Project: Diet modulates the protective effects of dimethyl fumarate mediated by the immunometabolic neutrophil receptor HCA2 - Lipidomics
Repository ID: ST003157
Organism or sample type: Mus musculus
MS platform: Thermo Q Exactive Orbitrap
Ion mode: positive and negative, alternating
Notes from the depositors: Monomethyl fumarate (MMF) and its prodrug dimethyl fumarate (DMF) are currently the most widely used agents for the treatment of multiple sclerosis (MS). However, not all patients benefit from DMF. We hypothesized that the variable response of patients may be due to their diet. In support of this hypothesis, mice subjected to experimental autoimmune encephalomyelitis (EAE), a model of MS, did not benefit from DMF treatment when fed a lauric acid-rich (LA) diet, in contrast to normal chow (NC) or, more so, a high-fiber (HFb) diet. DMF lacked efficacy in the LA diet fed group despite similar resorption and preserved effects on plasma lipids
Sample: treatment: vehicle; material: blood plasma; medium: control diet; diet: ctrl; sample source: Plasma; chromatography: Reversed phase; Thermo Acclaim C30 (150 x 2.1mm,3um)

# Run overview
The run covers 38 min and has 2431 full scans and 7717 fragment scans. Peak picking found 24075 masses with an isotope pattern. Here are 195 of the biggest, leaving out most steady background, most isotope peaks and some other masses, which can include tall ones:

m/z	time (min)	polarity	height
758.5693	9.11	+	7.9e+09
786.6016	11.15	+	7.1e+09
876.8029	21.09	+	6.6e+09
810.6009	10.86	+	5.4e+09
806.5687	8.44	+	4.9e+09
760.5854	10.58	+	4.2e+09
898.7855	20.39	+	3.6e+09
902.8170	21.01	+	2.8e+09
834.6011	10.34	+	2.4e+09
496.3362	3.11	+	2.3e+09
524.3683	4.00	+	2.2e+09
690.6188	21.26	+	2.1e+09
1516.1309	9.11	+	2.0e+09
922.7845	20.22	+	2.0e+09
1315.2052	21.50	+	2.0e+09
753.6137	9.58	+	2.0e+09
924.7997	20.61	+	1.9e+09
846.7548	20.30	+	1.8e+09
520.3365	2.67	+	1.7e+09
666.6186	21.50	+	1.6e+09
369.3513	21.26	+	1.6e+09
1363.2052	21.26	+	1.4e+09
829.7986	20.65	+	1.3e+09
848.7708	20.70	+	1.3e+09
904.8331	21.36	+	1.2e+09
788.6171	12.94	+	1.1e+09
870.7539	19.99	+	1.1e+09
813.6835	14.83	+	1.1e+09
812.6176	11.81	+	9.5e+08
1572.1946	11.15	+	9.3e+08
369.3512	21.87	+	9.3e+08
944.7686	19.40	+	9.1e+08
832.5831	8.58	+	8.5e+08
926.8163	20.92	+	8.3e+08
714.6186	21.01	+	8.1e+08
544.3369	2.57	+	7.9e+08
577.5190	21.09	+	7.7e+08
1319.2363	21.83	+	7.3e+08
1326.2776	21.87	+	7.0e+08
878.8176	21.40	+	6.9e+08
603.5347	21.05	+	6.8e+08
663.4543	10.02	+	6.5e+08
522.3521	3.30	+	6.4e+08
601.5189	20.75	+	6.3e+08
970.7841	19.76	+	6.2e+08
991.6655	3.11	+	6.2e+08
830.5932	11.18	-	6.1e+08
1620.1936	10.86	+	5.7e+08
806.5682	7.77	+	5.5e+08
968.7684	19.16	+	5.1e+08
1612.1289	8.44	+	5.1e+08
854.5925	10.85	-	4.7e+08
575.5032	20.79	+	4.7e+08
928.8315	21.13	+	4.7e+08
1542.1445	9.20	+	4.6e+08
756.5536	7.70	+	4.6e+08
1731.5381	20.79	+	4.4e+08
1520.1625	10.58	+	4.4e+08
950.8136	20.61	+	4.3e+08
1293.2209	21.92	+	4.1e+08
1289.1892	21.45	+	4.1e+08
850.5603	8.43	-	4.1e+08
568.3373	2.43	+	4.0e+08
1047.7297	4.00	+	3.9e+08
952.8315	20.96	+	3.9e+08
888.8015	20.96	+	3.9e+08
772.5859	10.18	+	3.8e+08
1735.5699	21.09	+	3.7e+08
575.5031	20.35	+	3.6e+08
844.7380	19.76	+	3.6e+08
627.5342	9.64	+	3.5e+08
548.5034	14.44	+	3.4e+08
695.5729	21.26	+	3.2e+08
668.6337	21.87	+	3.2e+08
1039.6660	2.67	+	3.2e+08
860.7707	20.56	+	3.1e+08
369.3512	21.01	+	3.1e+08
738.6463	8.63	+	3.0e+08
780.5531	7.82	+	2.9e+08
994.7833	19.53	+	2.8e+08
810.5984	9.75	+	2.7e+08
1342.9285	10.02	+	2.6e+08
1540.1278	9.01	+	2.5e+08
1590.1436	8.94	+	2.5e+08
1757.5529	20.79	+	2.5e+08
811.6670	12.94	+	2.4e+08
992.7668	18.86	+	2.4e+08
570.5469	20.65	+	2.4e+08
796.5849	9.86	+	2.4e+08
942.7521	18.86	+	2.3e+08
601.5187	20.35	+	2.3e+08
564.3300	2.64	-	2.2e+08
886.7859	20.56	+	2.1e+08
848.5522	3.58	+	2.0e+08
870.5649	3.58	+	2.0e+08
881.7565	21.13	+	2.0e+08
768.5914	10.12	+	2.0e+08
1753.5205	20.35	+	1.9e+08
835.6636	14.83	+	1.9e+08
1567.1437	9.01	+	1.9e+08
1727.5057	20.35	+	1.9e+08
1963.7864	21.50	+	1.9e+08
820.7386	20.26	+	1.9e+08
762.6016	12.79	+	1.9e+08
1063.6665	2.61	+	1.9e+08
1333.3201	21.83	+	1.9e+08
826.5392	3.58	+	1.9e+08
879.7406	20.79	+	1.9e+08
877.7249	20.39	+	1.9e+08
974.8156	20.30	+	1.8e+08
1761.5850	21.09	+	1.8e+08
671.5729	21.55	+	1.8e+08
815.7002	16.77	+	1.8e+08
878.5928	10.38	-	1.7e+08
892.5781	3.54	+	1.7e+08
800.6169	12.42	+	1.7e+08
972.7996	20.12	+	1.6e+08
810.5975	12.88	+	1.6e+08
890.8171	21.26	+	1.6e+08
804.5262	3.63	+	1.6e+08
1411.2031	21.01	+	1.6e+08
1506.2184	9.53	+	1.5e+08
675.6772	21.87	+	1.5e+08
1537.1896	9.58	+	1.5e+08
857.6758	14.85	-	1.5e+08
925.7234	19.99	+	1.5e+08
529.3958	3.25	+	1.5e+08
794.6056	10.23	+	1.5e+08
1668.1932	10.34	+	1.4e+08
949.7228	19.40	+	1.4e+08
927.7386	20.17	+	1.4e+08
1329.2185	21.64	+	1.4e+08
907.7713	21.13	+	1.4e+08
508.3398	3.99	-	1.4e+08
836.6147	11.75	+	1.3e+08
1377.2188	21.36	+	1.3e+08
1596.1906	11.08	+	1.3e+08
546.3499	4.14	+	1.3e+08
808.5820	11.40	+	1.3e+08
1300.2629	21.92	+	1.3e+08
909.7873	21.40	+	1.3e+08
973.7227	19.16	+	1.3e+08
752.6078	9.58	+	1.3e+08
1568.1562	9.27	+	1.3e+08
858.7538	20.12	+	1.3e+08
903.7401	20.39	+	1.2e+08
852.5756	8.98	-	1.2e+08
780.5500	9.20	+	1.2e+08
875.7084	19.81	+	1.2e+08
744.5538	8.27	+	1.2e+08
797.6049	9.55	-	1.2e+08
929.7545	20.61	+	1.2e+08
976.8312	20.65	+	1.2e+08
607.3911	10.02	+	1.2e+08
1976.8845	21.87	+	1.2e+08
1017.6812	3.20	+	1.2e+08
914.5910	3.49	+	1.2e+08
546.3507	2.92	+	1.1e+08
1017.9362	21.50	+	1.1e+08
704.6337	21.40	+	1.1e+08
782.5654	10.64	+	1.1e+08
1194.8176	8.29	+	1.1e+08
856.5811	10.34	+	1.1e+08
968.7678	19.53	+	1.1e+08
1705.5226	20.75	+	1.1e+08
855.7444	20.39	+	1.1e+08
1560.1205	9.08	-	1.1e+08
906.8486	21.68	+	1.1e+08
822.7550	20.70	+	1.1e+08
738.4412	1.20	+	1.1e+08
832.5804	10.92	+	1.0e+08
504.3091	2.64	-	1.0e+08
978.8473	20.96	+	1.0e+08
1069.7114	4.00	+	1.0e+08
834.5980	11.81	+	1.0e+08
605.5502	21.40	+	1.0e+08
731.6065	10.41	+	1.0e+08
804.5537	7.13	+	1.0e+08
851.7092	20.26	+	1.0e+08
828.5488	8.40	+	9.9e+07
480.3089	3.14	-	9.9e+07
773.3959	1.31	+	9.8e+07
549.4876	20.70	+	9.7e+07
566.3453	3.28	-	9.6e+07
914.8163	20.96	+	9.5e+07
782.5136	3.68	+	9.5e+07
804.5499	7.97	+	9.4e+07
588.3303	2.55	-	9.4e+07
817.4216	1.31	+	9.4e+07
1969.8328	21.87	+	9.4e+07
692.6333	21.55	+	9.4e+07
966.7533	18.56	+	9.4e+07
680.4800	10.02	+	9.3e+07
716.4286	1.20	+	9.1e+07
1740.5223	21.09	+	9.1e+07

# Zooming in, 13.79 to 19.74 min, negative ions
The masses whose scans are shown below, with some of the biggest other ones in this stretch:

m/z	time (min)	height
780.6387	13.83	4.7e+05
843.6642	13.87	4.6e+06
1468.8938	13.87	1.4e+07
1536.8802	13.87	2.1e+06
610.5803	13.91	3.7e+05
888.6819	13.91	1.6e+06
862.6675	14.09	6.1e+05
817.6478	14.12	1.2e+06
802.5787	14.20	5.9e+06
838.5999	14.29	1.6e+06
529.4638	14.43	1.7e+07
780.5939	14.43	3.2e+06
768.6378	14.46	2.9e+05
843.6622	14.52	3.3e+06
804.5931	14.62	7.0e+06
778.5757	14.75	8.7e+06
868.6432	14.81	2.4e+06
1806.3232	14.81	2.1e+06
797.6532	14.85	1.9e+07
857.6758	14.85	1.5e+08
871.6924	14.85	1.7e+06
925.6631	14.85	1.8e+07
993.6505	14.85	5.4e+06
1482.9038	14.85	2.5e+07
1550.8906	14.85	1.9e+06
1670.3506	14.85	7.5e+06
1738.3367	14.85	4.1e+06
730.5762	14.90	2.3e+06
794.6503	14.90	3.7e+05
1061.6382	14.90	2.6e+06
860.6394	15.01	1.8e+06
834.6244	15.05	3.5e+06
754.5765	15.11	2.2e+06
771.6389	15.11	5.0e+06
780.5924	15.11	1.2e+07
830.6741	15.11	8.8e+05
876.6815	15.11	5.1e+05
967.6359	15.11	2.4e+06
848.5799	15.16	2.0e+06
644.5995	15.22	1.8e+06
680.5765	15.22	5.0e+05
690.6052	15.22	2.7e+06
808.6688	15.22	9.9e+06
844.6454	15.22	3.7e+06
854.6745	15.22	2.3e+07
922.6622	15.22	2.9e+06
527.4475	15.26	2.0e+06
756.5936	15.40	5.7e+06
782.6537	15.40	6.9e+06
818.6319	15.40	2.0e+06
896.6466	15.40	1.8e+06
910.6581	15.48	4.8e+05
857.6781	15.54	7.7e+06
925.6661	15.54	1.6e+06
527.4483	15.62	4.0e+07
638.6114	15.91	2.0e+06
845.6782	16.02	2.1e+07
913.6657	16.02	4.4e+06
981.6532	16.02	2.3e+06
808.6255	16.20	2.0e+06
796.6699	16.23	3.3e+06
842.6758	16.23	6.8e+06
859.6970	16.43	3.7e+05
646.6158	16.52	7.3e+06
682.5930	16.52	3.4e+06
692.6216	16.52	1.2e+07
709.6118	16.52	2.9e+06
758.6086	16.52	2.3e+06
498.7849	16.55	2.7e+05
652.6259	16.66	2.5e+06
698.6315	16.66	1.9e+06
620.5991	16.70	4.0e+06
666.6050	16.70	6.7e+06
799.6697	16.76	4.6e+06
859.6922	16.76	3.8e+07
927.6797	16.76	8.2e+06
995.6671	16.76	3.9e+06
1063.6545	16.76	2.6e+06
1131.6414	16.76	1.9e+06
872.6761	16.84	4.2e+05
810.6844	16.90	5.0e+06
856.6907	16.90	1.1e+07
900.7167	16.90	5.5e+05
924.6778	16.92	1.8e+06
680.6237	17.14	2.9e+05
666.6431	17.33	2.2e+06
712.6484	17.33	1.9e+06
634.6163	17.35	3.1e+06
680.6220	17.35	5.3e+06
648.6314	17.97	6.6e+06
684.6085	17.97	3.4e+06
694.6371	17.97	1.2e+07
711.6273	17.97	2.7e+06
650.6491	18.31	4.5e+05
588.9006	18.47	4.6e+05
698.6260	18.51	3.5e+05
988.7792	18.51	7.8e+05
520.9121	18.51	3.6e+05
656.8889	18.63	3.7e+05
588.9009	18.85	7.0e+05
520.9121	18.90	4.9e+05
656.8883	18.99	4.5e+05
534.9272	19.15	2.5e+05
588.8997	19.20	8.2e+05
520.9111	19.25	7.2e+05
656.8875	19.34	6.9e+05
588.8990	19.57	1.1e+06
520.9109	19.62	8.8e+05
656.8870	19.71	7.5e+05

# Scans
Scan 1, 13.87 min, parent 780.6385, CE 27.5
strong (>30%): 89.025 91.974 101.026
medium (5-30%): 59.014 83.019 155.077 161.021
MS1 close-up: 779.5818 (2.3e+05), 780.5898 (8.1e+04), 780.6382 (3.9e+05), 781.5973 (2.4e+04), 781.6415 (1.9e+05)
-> Ion formula probably C46H86NO8-.

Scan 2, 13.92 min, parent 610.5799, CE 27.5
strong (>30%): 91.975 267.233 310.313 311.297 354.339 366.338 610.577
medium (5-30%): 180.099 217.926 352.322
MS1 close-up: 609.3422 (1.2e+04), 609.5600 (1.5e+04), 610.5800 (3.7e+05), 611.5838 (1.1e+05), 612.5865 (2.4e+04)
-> Ion formula probably C38H76NO4-. Another ion of the same compound would help confirm this. Confidence 0.52.
Fragment ions: 610.577 C38H76NO4- precursor | 366.338 C23H44NO2- | 354.339 C22H44NO2- | 352.322 C22H42NO2- | 311.297 C20H39O2- | 310.313 C20H40NO- | 267.233 C17H31O2-

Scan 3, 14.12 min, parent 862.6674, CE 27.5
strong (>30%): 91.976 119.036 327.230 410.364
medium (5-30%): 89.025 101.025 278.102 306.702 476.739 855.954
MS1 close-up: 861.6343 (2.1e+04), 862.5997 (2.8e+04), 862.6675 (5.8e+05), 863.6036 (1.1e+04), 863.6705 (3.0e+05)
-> Small ions: 101.025 C4H5O3-, 89.025 C3H5O3-. Commonly read as 89.025 (lactate), though other structures fit.

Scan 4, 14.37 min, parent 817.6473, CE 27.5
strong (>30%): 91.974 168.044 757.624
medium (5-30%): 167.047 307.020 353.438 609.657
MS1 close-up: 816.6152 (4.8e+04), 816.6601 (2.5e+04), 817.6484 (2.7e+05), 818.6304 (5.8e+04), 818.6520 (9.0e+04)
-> SM 39:1;O2, C44H89N2O6P, [M+HCOO]-; sphingomyelin by its class-specific fragments.
Fragment ions: 757.624 C43H86N2O6P- (loss of C2H4O2) | 609.657 C41H85O2- | 168.044 C4H11NO4P-

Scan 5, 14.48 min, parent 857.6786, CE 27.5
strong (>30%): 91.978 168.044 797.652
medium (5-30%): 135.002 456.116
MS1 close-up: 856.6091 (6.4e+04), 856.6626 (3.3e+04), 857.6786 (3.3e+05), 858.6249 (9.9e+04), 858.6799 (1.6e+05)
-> Fragments are those of a sphingomyelin. Mass fits SM 42:2;O2, C47H93N2O6P, as [M+HCOO]-.
Fragment ions: 797.652 C46H90N2O6P- (loss of C2H4O2) | 168.044 C4H11NO4P-

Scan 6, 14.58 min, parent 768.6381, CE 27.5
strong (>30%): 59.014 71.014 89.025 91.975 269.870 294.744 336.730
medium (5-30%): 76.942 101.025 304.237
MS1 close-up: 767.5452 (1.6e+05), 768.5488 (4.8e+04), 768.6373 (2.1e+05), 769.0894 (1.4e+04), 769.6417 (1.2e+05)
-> A weak lead: HexCer 39:1;O2, C45H87NO8, [M-H]-. Confidence 0.61.
Fragment ions: 101.025 C4H5O3- | 89.025 C3H5O3- | 71.014 C3H3O2- | 59.014 C2H3O2-

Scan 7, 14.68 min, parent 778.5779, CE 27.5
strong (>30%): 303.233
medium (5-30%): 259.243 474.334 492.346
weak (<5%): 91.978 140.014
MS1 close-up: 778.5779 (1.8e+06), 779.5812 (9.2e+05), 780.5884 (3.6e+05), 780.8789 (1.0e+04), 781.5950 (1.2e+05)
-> C45H81NO7P-; most likely C45H82NO7P as [M-H]-. No structure assigned. Confidence 0.99. Likely class: Glycerophospholipids.
Fragment ions: 492.346 C25H51NO6P- | 474.334 C25H49NO5P- | 303.233 C20H31O2- | 259.243 C19H31-

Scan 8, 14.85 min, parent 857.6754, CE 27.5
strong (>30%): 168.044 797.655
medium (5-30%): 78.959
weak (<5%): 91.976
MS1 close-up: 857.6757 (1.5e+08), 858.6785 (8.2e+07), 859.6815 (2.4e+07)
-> [M+HCOO]- of SM 42:2;O2, C47H93N2O6P (rule-based lipid annotation).
Fragment ions: 797.655 C46H90N2O6P- (loss of C2H4O2) | 168.044 C4H11NO4P- | 78.959 O3P-

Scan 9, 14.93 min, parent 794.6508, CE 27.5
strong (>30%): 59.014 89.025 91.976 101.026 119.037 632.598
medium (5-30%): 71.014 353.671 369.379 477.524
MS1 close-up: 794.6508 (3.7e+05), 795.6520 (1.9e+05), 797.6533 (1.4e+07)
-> Probably HexCer 41:2;O2, C47H89NO8, as [M-H]-. Confidence 0.71.
Fragment ions: 632.598 C41H78NO3- (loss of C6H10O5) | 101.026 C4H5O3- | 89.025 C3H5O3- | 71.014 C3H3O2- | 59.014 C2H3O2-

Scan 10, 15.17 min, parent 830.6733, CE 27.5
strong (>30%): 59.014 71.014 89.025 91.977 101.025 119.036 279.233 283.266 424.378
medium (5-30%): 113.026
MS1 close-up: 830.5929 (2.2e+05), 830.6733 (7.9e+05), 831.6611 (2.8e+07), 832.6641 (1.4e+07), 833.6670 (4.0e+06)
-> Probably HexCer 41:0;O4, C47H93NO10, as [M-H]-. Confidence 0.73.
Fragment ions: 424.378 C26H50NO3- | 283.266 C18H35O2- | 279.233 C18H31O2- | 119.036 C4H7O4- | 113.026 C5H5O3- | 101.025 C4H5O3- | 89.025 C3H5O3- | 71.014 C3H3O2- | 59.014 C2H3O2-

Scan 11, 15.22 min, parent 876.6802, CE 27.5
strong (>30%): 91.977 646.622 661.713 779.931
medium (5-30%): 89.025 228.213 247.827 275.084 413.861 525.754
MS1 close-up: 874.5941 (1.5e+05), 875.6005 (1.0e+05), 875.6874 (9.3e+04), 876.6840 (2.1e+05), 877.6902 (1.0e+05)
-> Elutes with scan 10, and the two masses fit one molecule, C47H93NO10, as [M-H]- there and [M+HCOO]- here. That would make the ion C48H94NO12-.

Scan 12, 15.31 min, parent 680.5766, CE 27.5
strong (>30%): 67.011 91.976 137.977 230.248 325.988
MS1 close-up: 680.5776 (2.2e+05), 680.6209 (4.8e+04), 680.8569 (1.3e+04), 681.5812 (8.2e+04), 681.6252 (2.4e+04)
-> Reads as inorganic or metal-containing ion. Confidence 0.65.

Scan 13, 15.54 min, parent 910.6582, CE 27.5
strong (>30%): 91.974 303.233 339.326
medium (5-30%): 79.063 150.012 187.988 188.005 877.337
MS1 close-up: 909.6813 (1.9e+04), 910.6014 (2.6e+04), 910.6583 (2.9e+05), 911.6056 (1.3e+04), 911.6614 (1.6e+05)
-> A weak lead: HexCer 42:1;O4, C48H93NO10, [M-H+HCOONa]-. Another ion of the same compound would help confirm this. Confidence 0.54.
Fragment ions: 339.326 C22H43O2-

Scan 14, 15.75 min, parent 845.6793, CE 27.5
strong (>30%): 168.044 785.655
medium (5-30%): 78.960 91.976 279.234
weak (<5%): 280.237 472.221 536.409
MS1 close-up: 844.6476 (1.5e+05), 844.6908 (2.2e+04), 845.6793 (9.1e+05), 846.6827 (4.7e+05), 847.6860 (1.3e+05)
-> [M+HCOO]- of SM 41:1;O2, C46H93N2O6P (rule-based lipid annotation).
Fragment ions: 785.655 C45H90N2O6P- (loss of C2H4O2) | 279.234 C18H31O2- | 168.044 C4H11NO4P- | 78.960 O3P-

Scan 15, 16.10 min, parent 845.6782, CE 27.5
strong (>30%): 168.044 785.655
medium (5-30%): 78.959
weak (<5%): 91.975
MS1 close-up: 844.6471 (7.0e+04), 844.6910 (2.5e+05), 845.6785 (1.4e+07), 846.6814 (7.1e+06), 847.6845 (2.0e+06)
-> SM 41:1;O2, C46H93N2O6P, [M+HCOO]-; sphingomyelin by its class-specific fragments.
Fragment ions: 785.655 C45H90N2O6P- (loss of C2H4O2) | 168.044 C4H11NO4P- | 78.959 O3P-

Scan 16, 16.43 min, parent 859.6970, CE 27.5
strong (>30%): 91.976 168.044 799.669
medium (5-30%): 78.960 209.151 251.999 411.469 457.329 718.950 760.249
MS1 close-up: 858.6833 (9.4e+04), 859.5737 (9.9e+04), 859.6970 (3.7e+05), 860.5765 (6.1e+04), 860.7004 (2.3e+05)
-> Probably SM 42:1;O2, C47H95N2O6P, as [M+HCOO]-. Confidence 0.85.
Fragment ions: 799.669 C46H92N2O6P- (loss of C2H4O2) | 411.469 C27H59N2- | 209.151 C8H21N2O4- | 168.044 C4H11NO4P- | 78.960 O3P-

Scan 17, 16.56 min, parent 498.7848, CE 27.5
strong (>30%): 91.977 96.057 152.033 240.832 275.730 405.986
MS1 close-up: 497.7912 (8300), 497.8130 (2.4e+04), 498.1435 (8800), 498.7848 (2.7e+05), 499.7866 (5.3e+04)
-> Reads as inorganic or metal-containing ion. Confidence 0.65.

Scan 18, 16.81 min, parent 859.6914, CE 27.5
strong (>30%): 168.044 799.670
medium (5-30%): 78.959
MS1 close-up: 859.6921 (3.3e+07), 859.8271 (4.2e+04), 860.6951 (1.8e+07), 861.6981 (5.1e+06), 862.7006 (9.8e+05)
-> SM 42:1;O2, C47H95N2O6P, [M+HCOO]-; sphingomyelin by its class-specific fragments.
Fragment ions: 799.670 C46H92N2O6P- (loss of C2H4O2) | 168.044 C4H11NO4P- | 78.959 O3P-

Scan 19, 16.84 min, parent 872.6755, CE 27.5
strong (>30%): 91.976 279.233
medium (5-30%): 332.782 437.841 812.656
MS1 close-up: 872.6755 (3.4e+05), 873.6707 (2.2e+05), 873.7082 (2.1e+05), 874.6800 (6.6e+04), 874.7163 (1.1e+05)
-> Probably PC O-40:2, C48H94NO7P, as [M+HCOO]-. Confidence 0.77.
Fragment ions: 812.656 C47H91NO7P- (loss of C2H4O2) | 279.233 C18H31O2-

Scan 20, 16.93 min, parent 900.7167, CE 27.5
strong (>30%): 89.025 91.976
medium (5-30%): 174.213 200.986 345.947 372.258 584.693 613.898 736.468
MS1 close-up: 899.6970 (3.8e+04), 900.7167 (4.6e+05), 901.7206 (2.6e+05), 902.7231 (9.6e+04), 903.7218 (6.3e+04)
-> Ion formula probably C51H98NO11-. Confidence 0.56.
Fragment ions: 372.258 C23H34NO3- | 89.025 C3H5O3-

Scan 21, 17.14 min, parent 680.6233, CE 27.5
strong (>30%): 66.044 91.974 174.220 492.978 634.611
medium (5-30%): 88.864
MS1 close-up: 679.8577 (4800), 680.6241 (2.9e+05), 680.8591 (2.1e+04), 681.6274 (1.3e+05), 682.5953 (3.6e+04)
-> Reads as inorganic or metal-containing ion. Confidence 0.65.

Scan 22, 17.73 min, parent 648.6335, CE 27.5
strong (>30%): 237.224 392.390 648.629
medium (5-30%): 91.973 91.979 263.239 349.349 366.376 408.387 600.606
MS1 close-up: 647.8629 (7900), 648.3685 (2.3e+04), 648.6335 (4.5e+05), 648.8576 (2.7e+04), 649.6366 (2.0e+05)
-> C42H83NO3, [M-H]-: Cer 42:1;O2 or an isomer (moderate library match).
Fragment ions: 648.629 C42H82NO3- precursor | 600.606 C41H78NO- (loss of CH4O2) | 408.387 C26H50NO2- | 392.390 C26H50NO- | 366.376 C24H48NO- | 349.349 C24H45O- | 263.239 C18H31O- | 237.224 C16H29O-

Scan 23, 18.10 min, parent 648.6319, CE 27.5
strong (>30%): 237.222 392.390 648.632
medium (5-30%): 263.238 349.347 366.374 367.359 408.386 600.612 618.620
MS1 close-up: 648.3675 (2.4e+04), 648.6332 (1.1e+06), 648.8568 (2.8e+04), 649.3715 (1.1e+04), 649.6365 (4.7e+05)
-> C42H83NO3, [M-H]-: Cer 42:1;O2 or an isomer (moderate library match).
Fragment ions: 648.632 C42H82NO3- precursor | 408.386 C26H50NO2- | 392.390 C26H50NO- | 367.359 C24H47O2- | 366.374 C24H48NO- | 349.347 C24H45O- | 263.238 C18H31O- | 237.222 C16H29O-

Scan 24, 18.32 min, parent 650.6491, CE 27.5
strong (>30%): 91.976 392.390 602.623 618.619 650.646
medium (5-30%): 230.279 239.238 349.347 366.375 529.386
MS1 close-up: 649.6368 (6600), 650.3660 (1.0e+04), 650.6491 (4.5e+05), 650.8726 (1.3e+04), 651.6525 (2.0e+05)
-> A weak lead: Cer 42:0;O2, C42H85NO3, [M-H]-. This scan alone may not settle the call. Confidence 0.51.
Fragment ions: 650.646 C42H84NO3- precursor | 618.619 C41H80NO2- (loss of CH4O) | 602.623 C41H80NO- (loss of CH4O2) | 392.390 C26H50NO- | 366.375 C24H48NO- | 349.347 C24H45O- | 239.238 C16H31O-

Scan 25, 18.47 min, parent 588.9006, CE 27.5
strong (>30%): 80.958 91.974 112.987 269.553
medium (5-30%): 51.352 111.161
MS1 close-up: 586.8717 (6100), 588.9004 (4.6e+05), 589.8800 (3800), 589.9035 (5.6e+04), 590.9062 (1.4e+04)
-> Reads as inorganic or metal-containing ion. This scan alone may not settle the call. Confidence 0.78.

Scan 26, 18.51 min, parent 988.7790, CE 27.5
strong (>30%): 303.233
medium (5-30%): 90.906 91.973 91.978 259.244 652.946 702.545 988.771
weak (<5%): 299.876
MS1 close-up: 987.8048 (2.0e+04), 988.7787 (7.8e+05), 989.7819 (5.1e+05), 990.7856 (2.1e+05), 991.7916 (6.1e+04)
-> C59H107NO8P-; most likely C59H108NO8P as [M-H]-. No structure assigned. Confidence 0.87.
Fragment ions: 988.771 C59H107NO8P- precursor | 702.545 C39H77NO7P- | 303.233 C20H31O2- | 259.244 C19H31-
Candidates for C59H108NO8P [M-H]-, with the chance of each: 0.10 CCCCCC=CCC=CCC=CCC=CCCCC(=O)OC(COC=CCCCCCCCCCCCCCC)COP(=O)(O)OCCNC(=O)CCCCCCCCCCCCCCCCC | 0.06 CCC=CCC=CCC=CCC=CCCCCCCC(=O)OC(COC=CCCCCCCCCCCCCCCCCCC)COP(=O)(O)OCCNC(=O)CCCCCCCCCCCCC | 0.05 CCCCCC=CCC=CCC=CCC=CCCCC(=O)OC(COC=CCCCCCCCCCCCCCCCC)COP(=O)(O)OCCNC(=O)CCCCCCCCCCCCCCC | 0.05 CCC=CCC=CCC=CCC=CCCCCCCC(=O)OC(COC=CCCCCCCCCCCCCCCCCCCCCCCCC)COP(=O)(O)OCCNC(=O)CCCCCCC | 0.04 CCC=CCC=CCC=CCC=CCCCCCCC(=O)OC(COC=CCCCCCCCCCCCCCCCCCCCC)COP(=O)(O)OCCNC(=O)CCCCCCCCCCC | 0.70 something else

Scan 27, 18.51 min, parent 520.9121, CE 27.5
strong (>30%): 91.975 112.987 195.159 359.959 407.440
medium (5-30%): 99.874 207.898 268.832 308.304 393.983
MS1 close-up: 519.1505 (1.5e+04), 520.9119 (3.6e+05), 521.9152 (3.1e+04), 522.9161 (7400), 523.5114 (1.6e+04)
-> Reads as inorganic or metal-containing ion. Confidence 0.65.

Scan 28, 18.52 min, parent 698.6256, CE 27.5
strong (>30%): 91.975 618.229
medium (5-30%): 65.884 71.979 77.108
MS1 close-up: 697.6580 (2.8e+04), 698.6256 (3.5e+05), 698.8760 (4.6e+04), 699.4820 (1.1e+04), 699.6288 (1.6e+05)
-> Reads as inorganic or metal-containing ion. Confidence 0.65.

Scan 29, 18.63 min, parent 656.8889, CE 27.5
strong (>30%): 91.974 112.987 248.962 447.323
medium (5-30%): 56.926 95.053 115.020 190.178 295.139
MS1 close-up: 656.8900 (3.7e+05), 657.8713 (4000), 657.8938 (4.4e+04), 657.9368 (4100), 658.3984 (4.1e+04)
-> Reads as inorganic or metal-containing ion. This scan alone may not settle the call. Confidence 0.78.

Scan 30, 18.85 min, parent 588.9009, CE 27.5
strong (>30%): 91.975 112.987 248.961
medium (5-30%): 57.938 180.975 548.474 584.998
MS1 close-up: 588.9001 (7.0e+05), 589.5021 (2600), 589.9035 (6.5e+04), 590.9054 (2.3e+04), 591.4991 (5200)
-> Reads as inorganic or metal-containing ion. Confidence 0.80.

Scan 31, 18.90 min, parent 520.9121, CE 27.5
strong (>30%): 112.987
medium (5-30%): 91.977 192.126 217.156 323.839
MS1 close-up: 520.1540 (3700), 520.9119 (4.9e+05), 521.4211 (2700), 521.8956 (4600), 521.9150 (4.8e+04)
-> Reads as inorganic or metal-containing ion. Confidence 0.65.

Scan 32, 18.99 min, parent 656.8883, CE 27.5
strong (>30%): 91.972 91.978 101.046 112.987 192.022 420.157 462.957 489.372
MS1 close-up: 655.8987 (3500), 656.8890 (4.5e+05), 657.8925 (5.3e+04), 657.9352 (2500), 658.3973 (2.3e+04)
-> Reads as inorganic or metal-containing ion. This scan alone may not settle the call. Confidence 0.78.

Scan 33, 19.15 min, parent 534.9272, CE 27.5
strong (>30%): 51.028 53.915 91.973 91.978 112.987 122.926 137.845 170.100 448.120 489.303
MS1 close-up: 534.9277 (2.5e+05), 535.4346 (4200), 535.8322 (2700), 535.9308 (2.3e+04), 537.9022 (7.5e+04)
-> Reads as inorganic or metal-containing ion. Confidence 0.65.

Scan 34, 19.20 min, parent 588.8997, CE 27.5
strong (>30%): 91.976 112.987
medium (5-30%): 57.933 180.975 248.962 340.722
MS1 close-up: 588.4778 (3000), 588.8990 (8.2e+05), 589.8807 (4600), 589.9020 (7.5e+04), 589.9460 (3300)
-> Reads as inorganic or metal-containing ion. Confidence 0.80.

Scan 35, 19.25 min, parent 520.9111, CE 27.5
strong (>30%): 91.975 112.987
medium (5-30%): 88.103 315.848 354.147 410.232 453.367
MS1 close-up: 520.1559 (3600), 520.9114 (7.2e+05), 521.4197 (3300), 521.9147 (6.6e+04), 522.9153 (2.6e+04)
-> Reads as inorganic or metal-containing ion. This scan alone may not settle the call. Confidence 0.78.

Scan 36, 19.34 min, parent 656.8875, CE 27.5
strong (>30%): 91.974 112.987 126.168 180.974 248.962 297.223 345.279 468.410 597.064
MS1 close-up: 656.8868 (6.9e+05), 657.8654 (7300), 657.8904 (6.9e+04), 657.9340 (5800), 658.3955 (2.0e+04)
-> Reads as inorganic or metal-containing ion. Confidence 0.80.

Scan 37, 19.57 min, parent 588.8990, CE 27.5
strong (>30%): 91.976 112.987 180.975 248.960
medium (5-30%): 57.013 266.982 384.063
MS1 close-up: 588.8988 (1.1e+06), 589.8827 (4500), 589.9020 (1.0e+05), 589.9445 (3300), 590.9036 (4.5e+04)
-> Reads as inorganic or metal-containing ion. Confidence 0.80.

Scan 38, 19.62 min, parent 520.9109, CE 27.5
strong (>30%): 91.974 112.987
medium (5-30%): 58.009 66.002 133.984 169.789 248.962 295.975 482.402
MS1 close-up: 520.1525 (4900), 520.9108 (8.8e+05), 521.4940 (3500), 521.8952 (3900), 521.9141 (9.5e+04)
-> Reads as inorganic or metal-containing ion. Confidence 0.80.

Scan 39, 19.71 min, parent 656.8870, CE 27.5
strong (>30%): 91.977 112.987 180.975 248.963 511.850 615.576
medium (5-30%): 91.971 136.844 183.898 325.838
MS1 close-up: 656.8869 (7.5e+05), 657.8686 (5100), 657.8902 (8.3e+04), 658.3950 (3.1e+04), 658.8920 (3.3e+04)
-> Reads as inorganic or metal-containing ion. Confidence 0.80.

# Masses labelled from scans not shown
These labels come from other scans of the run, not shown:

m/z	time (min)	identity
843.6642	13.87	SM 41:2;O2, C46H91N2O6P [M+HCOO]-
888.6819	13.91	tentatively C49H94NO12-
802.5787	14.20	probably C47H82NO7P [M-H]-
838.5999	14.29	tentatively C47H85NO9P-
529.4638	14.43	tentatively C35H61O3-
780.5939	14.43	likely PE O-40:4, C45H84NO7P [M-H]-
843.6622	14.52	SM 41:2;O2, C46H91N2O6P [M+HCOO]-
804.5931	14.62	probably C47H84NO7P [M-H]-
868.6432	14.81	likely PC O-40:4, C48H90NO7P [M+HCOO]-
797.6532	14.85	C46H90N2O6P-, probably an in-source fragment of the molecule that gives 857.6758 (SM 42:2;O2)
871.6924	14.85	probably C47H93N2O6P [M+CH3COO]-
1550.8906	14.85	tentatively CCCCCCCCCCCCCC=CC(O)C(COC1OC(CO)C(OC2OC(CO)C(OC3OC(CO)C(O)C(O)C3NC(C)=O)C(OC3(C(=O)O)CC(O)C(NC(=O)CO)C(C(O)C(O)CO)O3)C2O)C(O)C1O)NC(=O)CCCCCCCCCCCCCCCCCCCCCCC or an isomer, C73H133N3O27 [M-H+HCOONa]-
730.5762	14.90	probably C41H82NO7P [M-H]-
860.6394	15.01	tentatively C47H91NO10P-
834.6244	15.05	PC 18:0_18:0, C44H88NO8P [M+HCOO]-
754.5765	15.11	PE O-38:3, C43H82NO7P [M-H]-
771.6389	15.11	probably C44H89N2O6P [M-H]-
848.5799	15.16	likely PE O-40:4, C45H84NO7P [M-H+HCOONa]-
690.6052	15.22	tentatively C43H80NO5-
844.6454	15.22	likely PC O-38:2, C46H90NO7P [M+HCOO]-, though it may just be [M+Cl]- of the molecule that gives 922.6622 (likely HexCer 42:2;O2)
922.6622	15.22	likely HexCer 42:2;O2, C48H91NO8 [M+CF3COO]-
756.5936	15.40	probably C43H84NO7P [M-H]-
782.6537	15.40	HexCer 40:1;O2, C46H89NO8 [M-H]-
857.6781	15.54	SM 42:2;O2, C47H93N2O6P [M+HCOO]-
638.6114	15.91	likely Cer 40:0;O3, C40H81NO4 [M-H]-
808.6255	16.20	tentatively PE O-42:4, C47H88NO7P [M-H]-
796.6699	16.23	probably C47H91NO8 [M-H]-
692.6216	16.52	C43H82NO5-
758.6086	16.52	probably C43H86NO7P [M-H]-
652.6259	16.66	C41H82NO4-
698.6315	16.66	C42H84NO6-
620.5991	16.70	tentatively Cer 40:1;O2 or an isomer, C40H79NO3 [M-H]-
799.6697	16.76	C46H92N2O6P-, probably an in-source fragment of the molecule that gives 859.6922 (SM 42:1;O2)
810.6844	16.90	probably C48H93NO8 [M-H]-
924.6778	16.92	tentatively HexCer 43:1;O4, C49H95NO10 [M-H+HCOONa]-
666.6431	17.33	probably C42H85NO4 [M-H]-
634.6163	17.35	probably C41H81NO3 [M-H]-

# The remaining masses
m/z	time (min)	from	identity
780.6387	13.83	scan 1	tentatively C46H86NO8-
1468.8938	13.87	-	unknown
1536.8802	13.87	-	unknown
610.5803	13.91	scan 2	tentatively C38H76NO4-
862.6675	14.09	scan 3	unknown
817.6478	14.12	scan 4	SM 39:1;O2, C44H89N2O6P [M+HCOO]-
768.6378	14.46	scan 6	tentatively HexCer 39:1;O2, C45H87NO8 [M-H]-
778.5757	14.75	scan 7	probably C45H82NO7P [M-H]-
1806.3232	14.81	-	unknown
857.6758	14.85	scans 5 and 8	SM 42:2;O2, C47H93N2O6P [M+HCOO]-
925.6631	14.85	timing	probably [M+HCOO+HCOONa]- of the molecule that gives 857.6758 (SM 42:2;O2)
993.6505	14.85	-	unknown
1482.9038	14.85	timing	probably [M-H]- of the molecule that gives 1550.8906 (C73H133N3O27)
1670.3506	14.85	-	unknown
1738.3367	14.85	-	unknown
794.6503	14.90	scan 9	likely HexCer 41:2;O2, C47H89NO8 [M-H]-
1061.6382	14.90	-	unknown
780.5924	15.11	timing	probably [M-H]- of the molecule that gives 848.5799 (likely PE O-40:4)
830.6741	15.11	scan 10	likely HexCer 41:0;O4, C47H93NO10 [M-H]-
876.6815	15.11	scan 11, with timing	probably [M+HCOO]- of the molecule that gives 830.6741 (likely HexCer 41:0;O4)
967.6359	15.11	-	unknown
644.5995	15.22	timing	probably [M-H]- of the molecule that gives 690.6052 (tentatively C42H79NO3)
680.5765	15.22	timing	probably [M+Cl]- of the molecule that gives 690.6052 (tentatively C42H79NO3)
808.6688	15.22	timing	probably [M-H]- of the molecule that gives 922.6622 (likely HexCer 42:2;O2)
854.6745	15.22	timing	probably [M+HCOO]- of the molecule that gives 922.6622 (likely HexCer 42:2;O2)
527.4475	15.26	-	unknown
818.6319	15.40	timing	probably [M+Cl]- of the molecule that gives 782.6537 (HexCer 40:1;O2)
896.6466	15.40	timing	probably [M+CF3COO]- of the molecule that gives 782.6537 (HexCer 40:1;O2)
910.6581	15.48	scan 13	tentatively HexCer 42:1;O4, C48H93NO10 [M-H+HCOONa]-
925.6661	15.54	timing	probably [M+HCOO+HCOONa]- of the molecule that gives 857.6781 (SM 42:2;O2)
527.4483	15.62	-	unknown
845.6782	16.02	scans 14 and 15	SM 41:1;O2, C46H93N2O6P [M+HCOO]-
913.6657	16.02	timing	probably [M+HCOO+HCOONa]- of the molecule that gives 845.6782 (SM 41:1;O2)
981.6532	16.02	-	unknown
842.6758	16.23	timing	probably [M+HCOO]- of the molecule that gives 796.6699 (C47H91NO8)
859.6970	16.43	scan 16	likely SM 42:1;O2, C47H95N2O6P [M+HCOO]-
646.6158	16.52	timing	probably [M-H]- of the molecule that gives 692.6216 (C42H81NO3)
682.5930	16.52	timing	probably [M+Cl]- of the molecule that gives 692.6216 (C42H81NO3)
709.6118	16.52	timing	probably [M+NO3]- of the molecule that gives 692.6216 (C42H81NO3)
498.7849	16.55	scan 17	probably an inorganic or metal-containing ion
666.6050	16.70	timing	probably [M+HCOO]- of the molecule that gives 620.5991 (tentatively Cer 40:1;O2 or an isomer)
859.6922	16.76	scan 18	SM 42:1;O2, C47H95N2O6P [M+HCOO]-
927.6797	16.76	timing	probably [M+HCOO+HCOONa]- of the molecule that gives 859.6922 (SM 42:1;O2)
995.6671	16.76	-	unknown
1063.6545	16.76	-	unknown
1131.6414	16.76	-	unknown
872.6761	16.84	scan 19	likely PC O-40:2, C48H94NO7P [M+HCOO]-
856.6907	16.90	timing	probably [M-H]- of the molecule that gives 924.6778 (tentatively HexCer 43:1;O4)
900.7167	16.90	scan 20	tentatively C51H98NO11-
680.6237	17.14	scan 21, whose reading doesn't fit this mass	unknown
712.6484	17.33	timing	probably [M+HCOO]- of the molecule that gives 666.6431 (C42H85NO4)
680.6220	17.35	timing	probably [M+HCOO]- of the molecule that gives 634.6163 (C41H81NO3)
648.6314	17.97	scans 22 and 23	tentatively Cer 42:1;O2 or an isomer, C42H83NO3 [M-H]-
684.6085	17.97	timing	probably [M+Cl]- of the molecule that gives 648.6314 (tentatively Cer 42:1;O2 or an isomer)
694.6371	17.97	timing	probably [M+HCOO]- of the molecule that gives 648.6314 (tentatively Cer 42:1;O2 or an isomer)
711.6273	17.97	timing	probably [M+NO3]- of the molecule that gives 648.6314 (tentatively Cer 42:1;O2 or an isomer)
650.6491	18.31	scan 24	tentatively Cer 42:0;O2, C42H85NO3 [M-H]-
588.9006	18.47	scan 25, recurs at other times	probably an inorganic or metal-containing ion (perhaps background, or a peak's tail)
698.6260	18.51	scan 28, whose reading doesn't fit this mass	unknown
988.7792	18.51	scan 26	probably C59H108NO8P [M-H]-
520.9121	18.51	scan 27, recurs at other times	probably an inorganic or metal-containing ion (perhaps background, or a peak's tail)
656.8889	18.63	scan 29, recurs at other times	probably an inorganic or metal-containing ion (perhaps background, or a peak's tail)
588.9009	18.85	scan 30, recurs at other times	probably an inorganic or metal-containing ion (perhaps background, or a peak's tail)
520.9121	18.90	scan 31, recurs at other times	probably an inorganic or metal-containing ion (perhaps background, or a peak's tail)
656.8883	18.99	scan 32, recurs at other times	probably an inorganic or metal-containing ion (perhaps background, or a peak's tail)
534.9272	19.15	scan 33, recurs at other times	probably an inorganic or metal-containing ion (perhaps background, or a peak's tail)
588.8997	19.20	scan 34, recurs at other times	probably an inorganic or metal-containing ion (perhaps background, or a peak's tail)
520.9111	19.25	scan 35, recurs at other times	probably an inorganic or metal-containing ion (perhaps background, or a peak's tail)
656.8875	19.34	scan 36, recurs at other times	probably an inorganic or metal-containing ion (perhaps background, or a peak's tail)
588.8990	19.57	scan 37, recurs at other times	probably an inorganic or metal-containing ion (perhaps background, or a peak's tail)
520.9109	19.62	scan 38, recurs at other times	probably an inorganic or metal-containing ion (perhaps background, or a peak's tail)
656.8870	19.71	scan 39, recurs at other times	probably an inorganic or metal-containing ion (perhaps background, or a peak's tail)

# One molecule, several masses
- At 14.85 min, 3 masses probably come from one molecule, SM 42:2;O2 (C47H93N2O6P): 857.6758 [M+HCOO]-, 925.6631 [M+HCOO+HCOONa]- and 797.6532 fragment.
- At 14.85 min, 2 masses probably come from one molecule, tentatively CCCCCCCCCCCCCC=CC(O)C(COC1OC(CO)C(OC2OC(CO)C(OC3OC(CO)C(O)C(O)C3NC(C)=O)C(OC3(C(=O)O)CC(O)C(NC(=O)CO)C(C(O)C(O)CO)O3)C2O)C(O)C1O)NC(=O)CCCCCCCCCCCCCCCCCCCCCCC or an isomer (C73H133N3O27): 1550.8906 [M-H+HCOONa]- and 1482.9038 [M-H]-.
- At 15.11 min, 2 masses probably come from one molecule, likely HexCer 41:0;O4 (C47H93NO10): 830.6741 [M-H]- and 876.6815 [M+HCOO]-.
- At 15.16 min, 2 masses probably come from one molecule, likely PE O-40:4 (C45H84NO7P): 848.5799 [M-H+HCOONa]- and 780.5924 [M-H]-.
- At 15.22 min, 3 masses probably come from one molecule, likely HexCer 42:2;O2 (C48H91NO8): 922.6622 [M+CF3COO]-, 808.6688 [M-H]- and 854.6745 [M+HCOO]-.
- At 15.22 min, 3 masses probably come from one molecule, C42H79NO3: 690.6052 [M+HCOO]-, 644.5995 [M-H]- and 680.5765 [M+Cl]-.
- At 15.40 min, 3 masses probably come from one molecule, HexCer 40:1;O2 (C46H89NO8): 782.6537 [M-H]-, 818.6319 [M+Cl]- and 896.6466 [M+CF3COO]-.
- At 15.54 min, 2 masses probably come from one molecule, SM 42:2;O2 (C47H93N2O6P): 857.6781 [M+HCOO]- and 925.6661 [M+HCOO+HCOONa]-.
- At 16.02 min, 2 masses probably come from one molecule, SM 41:1;O2 (C46H93N2O6P): 845.6782 [M+HCOO]- and 913.6657 [M+HCOO+HCOONa]-.
- At 16.23 min, 2 masses probably come from one molecule, C47H91NO8: 796.6699 [M-H]- and 842.6758 [M+HCOO]-.
- At 16.52 min, 4 masses probably come from one molecule, C42H81NO3: 692.6216 [M+HCOO]-, 646.6158 [M-H]-, 682.5930 [M+Cl]- and 709.6118 [M+NO3]-.
- At 16.70 min, 2 masses probably come from one molecule, tentatively Cer 40:1;O2 or an isomer (C40H79NO3): 620.5991 [M-H]- and 666.6050 [M+HCOO]-.
- At 16.76 min, 3 masses probably come from one molecule, SM 42:1;O2 (C47H95N2O6P): 859.6922 [M+HCOO]-, 927.6797 [M+HCOO+HCOONa]- and 799.6697 fragment.
- At 16.92 min, 2 masses probably come from one molecule, tentatively HexCer 43:1;O4 (C49H95NO10): 924.6778 [M-H+HCOONa]- and 856.6907 [M-H]-.
- At 17.33 min, 2 masses probably come from one molecule, C42H85NO4: 666.6431 [M-H]- and 712.6484 [M+HCOO]-.
- At 17.35 min, 2 masses probably come from one molecule, C41H81NO3: 634.6163 [M-H]- and 680.6220 [M+HCOO]-.
- At 17.97 min, 4 masses probably come from one molecule, tentatively Cer 42:1;O2 or an isomer (C42H83NO3): 648.6314 [M-H]-, 694.6371 [M+HCOO]-, 684.6085 [M+Cl]- and 711.6273 [M+NO3]-.